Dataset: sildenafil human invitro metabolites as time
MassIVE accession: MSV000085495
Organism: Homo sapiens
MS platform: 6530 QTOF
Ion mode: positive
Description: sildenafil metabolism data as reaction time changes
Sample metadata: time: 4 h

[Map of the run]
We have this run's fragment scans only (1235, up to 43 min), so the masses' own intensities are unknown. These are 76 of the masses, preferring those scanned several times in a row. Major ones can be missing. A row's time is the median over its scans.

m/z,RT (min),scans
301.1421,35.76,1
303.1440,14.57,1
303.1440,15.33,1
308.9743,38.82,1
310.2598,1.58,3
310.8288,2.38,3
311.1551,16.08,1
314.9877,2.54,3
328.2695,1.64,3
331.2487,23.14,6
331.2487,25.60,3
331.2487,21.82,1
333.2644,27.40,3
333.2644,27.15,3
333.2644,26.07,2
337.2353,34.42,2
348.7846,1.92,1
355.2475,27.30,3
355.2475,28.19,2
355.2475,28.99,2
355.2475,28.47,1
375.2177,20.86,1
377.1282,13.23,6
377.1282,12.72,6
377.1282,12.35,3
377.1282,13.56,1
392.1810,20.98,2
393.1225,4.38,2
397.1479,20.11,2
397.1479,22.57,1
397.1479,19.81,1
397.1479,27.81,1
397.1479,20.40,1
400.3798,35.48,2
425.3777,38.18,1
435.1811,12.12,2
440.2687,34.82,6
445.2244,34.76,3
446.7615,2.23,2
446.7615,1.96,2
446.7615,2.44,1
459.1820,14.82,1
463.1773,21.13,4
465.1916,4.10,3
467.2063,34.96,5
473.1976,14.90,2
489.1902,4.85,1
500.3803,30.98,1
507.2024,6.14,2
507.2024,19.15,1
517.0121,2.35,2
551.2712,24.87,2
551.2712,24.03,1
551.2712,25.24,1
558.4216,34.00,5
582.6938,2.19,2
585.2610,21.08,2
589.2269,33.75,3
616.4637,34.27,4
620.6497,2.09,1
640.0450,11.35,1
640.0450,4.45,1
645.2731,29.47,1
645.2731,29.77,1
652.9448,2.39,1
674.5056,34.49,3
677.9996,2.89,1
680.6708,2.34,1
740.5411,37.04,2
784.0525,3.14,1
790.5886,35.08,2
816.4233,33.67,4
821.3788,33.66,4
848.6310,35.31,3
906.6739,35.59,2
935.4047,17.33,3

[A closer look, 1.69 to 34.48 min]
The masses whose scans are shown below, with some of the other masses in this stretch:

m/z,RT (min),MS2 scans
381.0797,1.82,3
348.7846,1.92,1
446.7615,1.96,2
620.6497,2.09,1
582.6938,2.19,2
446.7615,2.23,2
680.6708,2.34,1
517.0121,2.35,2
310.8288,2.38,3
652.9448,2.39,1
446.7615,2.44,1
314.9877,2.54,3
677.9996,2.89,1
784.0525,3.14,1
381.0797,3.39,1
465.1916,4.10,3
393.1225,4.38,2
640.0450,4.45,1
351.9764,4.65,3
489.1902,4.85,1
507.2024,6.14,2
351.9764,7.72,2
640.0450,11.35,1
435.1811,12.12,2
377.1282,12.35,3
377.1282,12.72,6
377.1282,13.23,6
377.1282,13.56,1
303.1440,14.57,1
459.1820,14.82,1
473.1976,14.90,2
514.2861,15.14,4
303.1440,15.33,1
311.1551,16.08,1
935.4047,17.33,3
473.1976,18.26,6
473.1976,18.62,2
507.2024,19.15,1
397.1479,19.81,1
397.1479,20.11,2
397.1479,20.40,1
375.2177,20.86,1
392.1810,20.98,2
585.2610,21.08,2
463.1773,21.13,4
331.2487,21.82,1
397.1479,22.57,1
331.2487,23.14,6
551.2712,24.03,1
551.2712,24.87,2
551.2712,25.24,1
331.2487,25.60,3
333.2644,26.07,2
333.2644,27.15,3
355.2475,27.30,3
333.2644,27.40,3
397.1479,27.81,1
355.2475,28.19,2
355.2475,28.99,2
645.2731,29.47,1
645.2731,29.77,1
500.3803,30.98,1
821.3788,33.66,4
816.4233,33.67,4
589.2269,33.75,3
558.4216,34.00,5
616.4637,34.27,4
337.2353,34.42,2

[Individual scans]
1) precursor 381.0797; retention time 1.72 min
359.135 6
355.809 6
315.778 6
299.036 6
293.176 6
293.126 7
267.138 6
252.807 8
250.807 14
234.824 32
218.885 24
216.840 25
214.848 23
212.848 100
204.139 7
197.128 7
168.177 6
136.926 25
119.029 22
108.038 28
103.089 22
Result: Likely inorganic or metal-containing ion. A better scan would help confirm this. Estimated probability 0.71.

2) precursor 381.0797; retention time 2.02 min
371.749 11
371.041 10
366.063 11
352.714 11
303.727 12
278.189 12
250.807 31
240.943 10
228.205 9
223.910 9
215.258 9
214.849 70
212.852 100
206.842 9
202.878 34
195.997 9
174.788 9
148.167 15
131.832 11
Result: Likely inorganic or metal-containing ion. Estimated probability 0.65.

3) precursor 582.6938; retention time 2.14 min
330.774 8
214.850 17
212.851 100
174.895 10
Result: Likely inorganic or metal-containing ion. Estimated probability 0.80.

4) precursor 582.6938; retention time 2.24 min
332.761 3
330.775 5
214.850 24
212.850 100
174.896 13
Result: Likely inorganic or metal-containing ion. Estimated probability 0.80.

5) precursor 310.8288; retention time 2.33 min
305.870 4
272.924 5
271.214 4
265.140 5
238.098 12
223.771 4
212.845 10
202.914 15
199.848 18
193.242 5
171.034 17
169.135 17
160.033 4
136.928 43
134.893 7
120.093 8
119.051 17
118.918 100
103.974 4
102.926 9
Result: Likely inorganic or metal-containing ion. Estimated probability 0.65.

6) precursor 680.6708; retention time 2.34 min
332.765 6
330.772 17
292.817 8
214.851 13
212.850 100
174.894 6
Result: Likely inorganic or metal-containing ion. Estimated probability 0.80.

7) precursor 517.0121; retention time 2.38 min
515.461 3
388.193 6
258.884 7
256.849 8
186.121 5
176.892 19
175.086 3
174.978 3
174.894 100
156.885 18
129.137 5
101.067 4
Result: Likely inorganic or metal-containing ion. Estimated probability 0.65.

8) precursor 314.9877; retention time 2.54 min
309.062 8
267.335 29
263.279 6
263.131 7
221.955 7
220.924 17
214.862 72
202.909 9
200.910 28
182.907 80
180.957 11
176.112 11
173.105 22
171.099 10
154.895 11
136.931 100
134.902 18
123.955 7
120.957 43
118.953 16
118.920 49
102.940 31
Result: Likely inorganic or metal-containing ion. Estimated probability 0.65.

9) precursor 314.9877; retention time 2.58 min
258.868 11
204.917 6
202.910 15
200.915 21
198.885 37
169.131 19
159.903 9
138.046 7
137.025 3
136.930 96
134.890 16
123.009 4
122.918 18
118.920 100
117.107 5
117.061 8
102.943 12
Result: Likely inorganic or metal-containing ion. Estimated probability 0.65.

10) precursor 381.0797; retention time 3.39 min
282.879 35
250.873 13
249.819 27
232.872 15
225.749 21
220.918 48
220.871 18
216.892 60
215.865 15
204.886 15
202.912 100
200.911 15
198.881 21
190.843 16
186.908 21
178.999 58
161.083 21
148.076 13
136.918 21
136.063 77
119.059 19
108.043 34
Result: Likely inorganic or metal-containing ion. Estimated probability 0.65.

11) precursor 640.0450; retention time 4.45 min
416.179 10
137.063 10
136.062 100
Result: Tentatively Nc1ncnc2c1ncn2C1OC(COP(=O)(O)OP(=O)(O)OCC(O)C(O)C(O)C=O)C(O)C1OP(=O)(O)O or a related isomer (C15H24N5O17P3, [M+H]+). Estimated probability 0.52. Likely class: Purine nucleotides.
Possible structures for C15H24N5O17P3 [M+H]+ (probability):
  Nc1ncnc2c1ncn2C1OC(COP(=O)(O)OP(=O)(O)OCC(O)C(O)C(O)C=O)C(O)C1OP(=O)(O)O 0.07
  Nc1ncnc2c1ncn2C1OC(COP(=O)(O)OP(=O)(O)OCC2OC(O)C(O)C2O)C(O)C1OP(=O)(O)O 0.05
  ADP-ribose 2'-phosphate, Nc1ncnc2c1ncn2C1OC(COP(=O)(O)OP(=O)(O)OC2OC(CO)C(O)C2O)C(O)C1OP(=O)(O)O 0.03
  something else 0.85
Fragment ions:
  136.062 C5H6N5+

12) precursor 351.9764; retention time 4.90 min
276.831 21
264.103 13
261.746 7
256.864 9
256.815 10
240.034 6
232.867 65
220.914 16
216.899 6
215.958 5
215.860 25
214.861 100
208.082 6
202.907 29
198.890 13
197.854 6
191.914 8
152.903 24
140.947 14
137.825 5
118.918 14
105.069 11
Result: Likely inorganic or metal-containing ion. Estimated probability 0.80.

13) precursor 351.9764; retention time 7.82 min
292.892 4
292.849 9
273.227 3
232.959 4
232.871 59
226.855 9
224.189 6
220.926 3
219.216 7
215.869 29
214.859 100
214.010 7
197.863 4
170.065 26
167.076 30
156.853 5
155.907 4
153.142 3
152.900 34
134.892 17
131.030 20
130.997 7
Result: Likely inorganic or metal-containing ion. Estimated probability 0.65.

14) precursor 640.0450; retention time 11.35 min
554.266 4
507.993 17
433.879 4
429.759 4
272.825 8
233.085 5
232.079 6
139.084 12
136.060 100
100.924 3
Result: Tentative composition C15H25N5O17P3+. Estimated probability 0.79. Likely class: Purine nucleotides.
Possible structures for C15H24N5O17P3 [M+H]+ (probability):
  ADP-ribose 1''-phosphate, Nc1ncnc2c1ncn2C1OC(COP(=O)(O)OP(=O)(O)OCC2OC(OP(=O)(O)O)C(O)C2O)C(O)C1O 0.13
  ADP-ribose 2'-phosphate, Nc1ncnc2c1ncn2C1OC(COP(=O)(O)OP(=O)(O)OC2OC(CO)C(O)C2O)C(O)C1OP(=O)(O)O 0.08
  Nc1ncnc2c1ncn2C1OC(COP(=O)(OCC(O)C(O)C(C=O)OP(=O)(O)O)OP(=O)(O)O)C(O)C1O 0.05
  Nc1ncnc2c1ncn2C1OC(COP(=O)(O)OP(=O)(O)OCC2OC(O)C(O)C2O)C(O)C1OP(=O)(O)O 0.04
  Nc1ncnc2c1ncn2C1OC(COP(=O)(O)OP(=O)(O)OCC(O)C(O)C(O)C=O)C(O)C1OP(=O)(O)O 0.03
  something else 0.67
Fragment ions:
  139.084 C5H9N5+•
  136.060 C4H10NO4+

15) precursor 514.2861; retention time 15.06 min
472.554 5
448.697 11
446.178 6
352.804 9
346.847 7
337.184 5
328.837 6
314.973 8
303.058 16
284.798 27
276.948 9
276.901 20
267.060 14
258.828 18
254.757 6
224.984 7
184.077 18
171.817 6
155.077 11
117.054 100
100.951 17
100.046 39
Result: Tentative composition C22H44NO12+.

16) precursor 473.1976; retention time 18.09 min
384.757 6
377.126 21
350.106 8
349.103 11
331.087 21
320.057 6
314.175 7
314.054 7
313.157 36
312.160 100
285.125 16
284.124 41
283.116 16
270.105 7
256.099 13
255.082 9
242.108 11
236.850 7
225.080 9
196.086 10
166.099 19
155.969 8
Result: Likely formula C22H28N6O4S ([M+H]+, ion C22H29N6O4S+). Estimated probability 0.71.
Possible structures for C22H28N6O4S [M+H]+ (probability):
  CCCc1nc(C)c2c(=O)[nH]c(-c3cc(S(=O)(=O)N4C=CN(C)CC4)ccc3OCC)nn12 (in silico) 0.13
  something else 0.87
Fragment ions:
  331.087 C15H15N4O3S+
  314.175 C19H24NO3+
  312.160 C19H22NO3+
  283.116 C18H19OS+
  242.108 C9H16N5OS+
  225.080 C9H13N4OS+

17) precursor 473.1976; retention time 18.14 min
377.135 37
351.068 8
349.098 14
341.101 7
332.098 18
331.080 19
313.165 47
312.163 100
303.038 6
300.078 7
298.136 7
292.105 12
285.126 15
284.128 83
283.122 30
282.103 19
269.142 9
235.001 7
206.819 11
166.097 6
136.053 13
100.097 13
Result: Likely formula C22H28N6O4S ([M+H]+, ion C22H29N6O4S+). Estimated probability 0.74.
Possible structures for C22H28N6O4S [M+H]+ (probability):
  CCCc1nc(C)c2c(=O)[nH]c(-c3cc(S(=O)(=O)N4C=CN(C)CC4)ccc3OCC)nn12 (in silico) 0.20
  something else 0.80
Fragment ions:
  377.135 C19H17N6O3+
  332.098 C20H16N2OS+•
  312.163 C16H26NO3S+
  292.105 C12H14N5O4+
  285.126 C13H21N2O3S+
  284.128 C17H18NO3+
  269.142 C12H21N4OS+
  166.097 C8H12N3O+

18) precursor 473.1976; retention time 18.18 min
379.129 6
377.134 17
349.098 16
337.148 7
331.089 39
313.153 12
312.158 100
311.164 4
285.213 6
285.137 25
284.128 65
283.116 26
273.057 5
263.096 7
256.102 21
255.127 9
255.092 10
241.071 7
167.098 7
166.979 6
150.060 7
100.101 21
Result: Tentative composition C22H29N6O4S+. Estimated probability 0.57.
Possible structures for C22H28N6O4S [M+H]+ (probability):
  CCCc1nc(C)c2c(=O)[nH]c(-c3cc(S(=O)(=O)N4C=CN(C)CC4)ccc3OCC)nn12 (in silico) 0.11
  something else 0.89
Fragment ions:
  337.148 C19H21N4S+
  331.089 C20H15N2OS+
  313.153 C16H19N5O2+•
  285.137 C12H21N4O2S+
  284.128 C17H18NO3+
  273.057 C15H13O3S+
  263.096 C12H15N4OS+
  256.102 C15H16N2S+•
  255.127 C11H19N4OS+
  255.092 C18H11N2+

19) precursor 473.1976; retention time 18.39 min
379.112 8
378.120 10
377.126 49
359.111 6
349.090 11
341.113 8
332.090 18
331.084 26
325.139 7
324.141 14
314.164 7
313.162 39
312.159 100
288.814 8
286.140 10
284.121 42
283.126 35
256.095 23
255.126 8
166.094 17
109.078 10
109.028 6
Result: Tentative composition C22H29N6O4S+. Estimated probability 0.57.
Possible structures for C22H28N6O4S [M+H]+ (probability):
  CCCc1nc(C)c2c(=O)[nH]c(-c3cc(S(=O)(=O)N4C=CN(C)CC4)ccc3OCC)nn12 (in silico) 0.20
  something else 0.80
Fragment ions:
  312.159 C19H22NO3+
  284.121 C16H18N3S+
  283.126 C17H19N2S+
  109.028 C6H5O2+

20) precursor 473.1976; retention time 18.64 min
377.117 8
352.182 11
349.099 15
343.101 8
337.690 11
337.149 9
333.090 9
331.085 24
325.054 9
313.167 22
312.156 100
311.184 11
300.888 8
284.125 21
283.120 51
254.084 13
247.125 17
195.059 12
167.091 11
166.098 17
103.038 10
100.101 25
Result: Tentative composition C22H29N6O4S+.

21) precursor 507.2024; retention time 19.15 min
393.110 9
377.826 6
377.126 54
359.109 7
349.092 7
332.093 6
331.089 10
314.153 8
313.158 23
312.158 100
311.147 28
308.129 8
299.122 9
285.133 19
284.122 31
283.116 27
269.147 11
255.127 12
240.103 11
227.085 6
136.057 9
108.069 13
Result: Likely formula C22H30N6O6S ([M+H]+, ion C22H31N6O6S+). Estimated probability 0.74. Likely class: Benzene and substituted derivatives.
Possible structures for C22H30N6O6S [M+H]+ (probability):
  CCCc1nc(C)c2c(=O)[nH]c(-c3cc(S(=O)(=O)NCCNC(=O)C(C)O)ccc3OCC)nn12 (in silico) 0.17
  CCCc1nc(C)c2c(=O)[nH]c(-c3cc(S(=O)(=O)N(C)CC(=O)N(C)OC)ccc3OCC)nn12 0.05
  something else 0.78
Fragment ions:
  349.092 C10H17N6O6S+
  331.089 C20H15N2OS+
  314.153 C14H24N3O3S+
  313.158 C15H25N2O3S+
  299.122 C17H19N2OS+
  284.122 C16H18N3S+
  255.127 C11H19N4OS+

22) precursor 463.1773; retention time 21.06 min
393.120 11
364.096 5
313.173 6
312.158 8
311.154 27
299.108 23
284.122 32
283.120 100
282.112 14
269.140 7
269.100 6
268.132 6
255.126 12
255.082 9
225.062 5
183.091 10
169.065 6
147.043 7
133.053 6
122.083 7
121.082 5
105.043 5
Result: Likely formula C20H26N6O5S ([M+H]+, ion C20H27N6O5S+). Estimated probability 0.74.
Possible structures for C20H26N6O5S [M+H]+ (probability):
  CCCc1nc(C)c2c(=O)[nH]c(-c3cc(S(=O)(=O)NCCNC=O)ccc3OCC)nn12 (in silico) 0.11
  something else 0.89
Fragment ions:
  364.096 C16H18N3O5S+ loss of C4H9N3
  311.154 C14H23N4O2S+
  299.108 C14H15N6S+
  283.120 C15H15N4O2+
  225.062 C8H9N4O4+

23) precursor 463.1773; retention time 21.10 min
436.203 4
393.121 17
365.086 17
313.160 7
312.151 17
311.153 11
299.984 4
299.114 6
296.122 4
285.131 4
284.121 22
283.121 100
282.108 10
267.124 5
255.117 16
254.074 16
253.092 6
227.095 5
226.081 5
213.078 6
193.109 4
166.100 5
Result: Tentative composition C20H27N6O5S+. A better scan would help confirm this. Estimated probability 0.67.
Possible structures for C20H26N6O5S [M+H]+ (probability):
  CCCc1nc(C)c2c(=O)[nH]c(-c3cc(S(=O)(=O)NCCNC=O)ccc3OCC)nn12 (in silico) 0.13
  something else 0.87
Fragment ions:
  311.153 C14H23N4O2S+
  296.122 C17H18N3S+
  283.121 C12H19N4O2S+
  282.108 C12H16N3O5+
  254.074 C14H12N3S+
  166.100 C5H16N3OS+

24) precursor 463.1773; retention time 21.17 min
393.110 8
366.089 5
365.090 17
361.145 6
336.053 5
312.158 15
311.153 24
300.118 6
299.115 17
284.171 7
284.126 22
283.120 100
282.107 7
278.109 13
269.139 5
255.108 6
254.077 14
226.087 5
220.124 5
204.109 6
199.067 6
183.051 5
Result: Tentative composition C20H27N6O5S+. A better scan would help confirm this. Estimated probability 0.65.
Possible structures for C20H26N6O5S [M+H]+ (probability):
  CCCc1nc(C)c2c(=O)[nH]c(-c3cc(S(=O)(=O)NCCNC=O)ccc3OCC)nn12 (in silico) 0.13
  something else 0.87
Fragment ions:
  361.145 C16H21N6O2S+
  311.153 C14H23N4O2S+
  299.115 C15H15N4O3+
  282.107 C16H16N3S+
  278.109 C14H18N2O2S+•
  255.108 C10H15N4O4+
  254.077 C10H12N3O5+
  226.087 C14H12NO2+
  204.109 C6H14N5O3+
  183.051 C6H7N4O3+

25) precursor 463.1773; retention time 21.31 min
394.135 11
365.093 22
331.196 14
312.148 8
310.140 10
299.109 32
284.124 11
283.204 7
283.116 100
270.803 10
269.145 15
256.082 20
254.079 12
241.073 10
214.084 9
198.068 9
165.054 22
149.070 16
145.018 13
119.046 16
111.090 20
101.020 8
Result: Tentative composition C20H27N6O5S+. A better scan would help confirm this. Estimated probability 0.63.
Fragment ions:
  331.196 C18H27N4S+
  310.140 C14H20N3O5+
  299.109 C16H17N3OS+•
  284.124 C12H18N3O5+
  283.116 C12H17N3O5+•
  269.145 C14H23NO2S+•
  256.082 C12H10N5O2+
  165.054 C9H9O3+
  149.070 C8H9N2O+

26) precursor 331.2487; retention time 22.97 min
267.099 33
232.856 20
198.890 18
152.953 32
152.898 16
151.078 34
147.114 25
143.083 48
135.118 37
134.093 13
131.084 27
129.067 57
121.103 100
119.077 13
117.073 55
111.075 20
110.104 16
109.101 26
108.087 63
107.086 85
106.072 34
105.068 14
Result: Tentative composition C18H35O5+. A better scan would help confirm this. Much of the strong signal is not assigned to this ion.

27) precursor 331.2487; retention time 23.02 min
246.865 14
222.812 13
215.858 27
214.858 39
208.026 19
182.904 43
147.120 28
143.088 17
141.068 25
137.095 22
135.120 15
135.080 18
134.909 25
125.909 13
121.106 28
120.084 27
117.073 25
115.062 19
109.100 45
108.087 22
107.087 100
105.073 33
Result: Tentative composition C18H35O5+. A better scan would help confirm this. Much of the strong signal is not assigned to this ion.

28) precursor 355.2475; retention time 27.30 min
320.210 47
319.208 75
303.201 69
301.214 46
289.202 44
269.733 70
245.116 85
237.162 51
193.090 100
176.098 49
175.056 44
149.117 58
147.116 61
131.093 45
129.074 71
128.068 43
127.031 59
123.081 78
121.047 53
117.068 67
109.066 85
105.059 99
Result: Tentative composition C20H35O5+. Much of the strong signal is not assigned to this ion.

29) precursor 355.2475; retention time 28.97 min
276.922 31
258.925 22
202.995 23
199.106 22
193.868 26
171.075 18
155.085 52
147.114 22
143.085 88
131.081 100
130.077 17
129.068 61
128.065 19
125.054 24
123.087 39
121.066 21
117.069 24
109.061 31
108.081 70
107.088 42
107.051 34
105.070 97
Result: Tentative composition C20H35O5+. Much of the strong signal is not assigned to this ion.

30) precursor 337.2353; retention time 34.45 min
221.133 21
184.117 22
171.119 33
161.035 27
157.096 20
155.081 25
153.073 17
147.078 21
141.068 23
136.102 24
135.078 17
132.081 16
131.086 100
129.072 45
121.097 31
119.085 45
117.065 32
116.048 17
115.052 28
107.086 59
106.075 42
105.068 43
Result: Tentative composition C20H33O4+. Much of the strong signal is not assigned to this ion.

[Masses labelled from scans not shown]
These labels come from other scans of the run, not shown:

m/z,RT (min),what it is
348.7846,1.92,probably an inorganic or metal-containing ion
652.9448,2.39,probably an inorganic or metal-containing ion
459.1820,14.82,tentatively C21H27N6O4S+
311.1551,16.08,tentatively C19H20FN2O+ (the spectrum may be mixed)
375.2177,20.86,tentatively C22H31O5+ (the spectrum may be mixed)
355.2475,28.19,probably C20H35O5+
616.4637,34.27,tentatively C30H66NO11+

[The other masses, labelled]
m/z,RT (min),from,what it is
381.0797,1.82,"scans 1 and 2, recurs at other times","probably an inorganic or metal-containing ion (perhaps background, or a peak's tail)"
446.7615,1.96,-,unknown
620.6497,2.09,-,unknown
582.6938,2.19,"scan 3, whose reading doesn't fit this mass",unknown
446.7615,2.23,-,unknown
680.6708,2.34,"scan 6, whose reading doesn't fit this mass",unknown
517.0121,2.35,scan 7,probably an inorganic or metal-containing ion
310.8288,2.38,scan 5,probably an inorganic or metal-containing ion
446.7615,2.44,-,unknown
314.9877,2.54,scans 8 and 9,probably an inorganic or metal-containing ion
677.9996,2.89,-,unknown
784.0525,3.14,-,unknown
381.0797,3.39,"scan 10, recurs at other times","probably an inorganic or metal-containing ion (perhaps background, or a peak's tail)"
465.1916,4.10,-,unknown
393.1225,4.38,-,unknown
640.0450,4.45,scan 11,"tentatively Nc1ncnc2c1ncn2C1OC(COP(=O)(O)OP(=O)(O)OCC(O)C(O)C(O)C=O)C(O)C1OP(=O)(O)O or an isomer, C15H24N5O17P3 [M+H]+"
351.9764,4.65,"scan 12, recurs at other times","probably an inorganic or metal-containing ion (perhaps background, or a peak's tail)"
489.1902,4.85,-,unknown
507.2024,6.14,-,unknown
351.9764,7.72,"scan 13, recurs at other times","probably an inorganic or metal-containing ion (perhaps background, or a peak's tail)"
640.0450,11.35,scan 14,tentatively C15H25N5O17P3+
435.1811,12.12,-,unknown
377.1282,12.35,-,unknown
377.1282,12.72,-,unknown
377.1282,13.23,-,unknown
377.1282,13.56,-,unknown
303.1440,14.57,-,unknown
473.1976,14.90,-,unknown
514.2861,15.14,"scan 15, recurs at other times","tentatively C22H44NO12+ (perhaps background, or a peak's tail)"
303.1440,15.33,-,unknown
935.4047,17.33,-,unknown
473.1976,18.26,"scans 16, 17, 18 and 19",probably C22H28N6O4S [M+H]+
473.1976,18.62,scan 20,tentatively C22H29N6O4S+
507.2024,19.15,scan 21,probably C22H30N6O6S [M+H]+
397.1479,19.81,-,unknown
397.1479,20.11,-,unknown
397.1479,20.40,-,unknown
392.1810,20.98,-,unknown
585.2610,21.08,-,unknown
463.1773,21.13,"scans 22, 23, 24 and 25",probably C20H26N6O5S [M+H]+
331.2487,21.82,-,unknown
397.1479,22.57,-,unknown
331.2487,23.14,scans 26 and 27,tentatively C18H35O5+ (the spectrum may be mixed)
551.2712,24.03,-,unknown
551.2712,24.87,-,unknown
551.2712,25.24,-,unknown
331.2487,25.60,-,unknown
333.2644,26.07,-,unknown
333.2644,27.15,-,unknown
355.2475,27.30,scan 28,tentatively C20H35O5+ (the spectrum may be mixed)
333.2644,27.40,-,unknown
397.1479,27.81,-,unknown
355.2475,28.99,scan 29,tentatively C20H35O5+ (the spectrum may be mixed)
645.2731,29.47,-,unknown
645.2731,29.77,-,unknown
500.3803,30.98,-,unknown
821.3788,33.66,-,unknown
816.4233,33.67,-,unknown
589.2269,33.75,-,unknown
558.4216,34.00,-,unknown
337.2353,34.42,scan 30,tentatively C20H33O4+ (the spectrum may be mixed)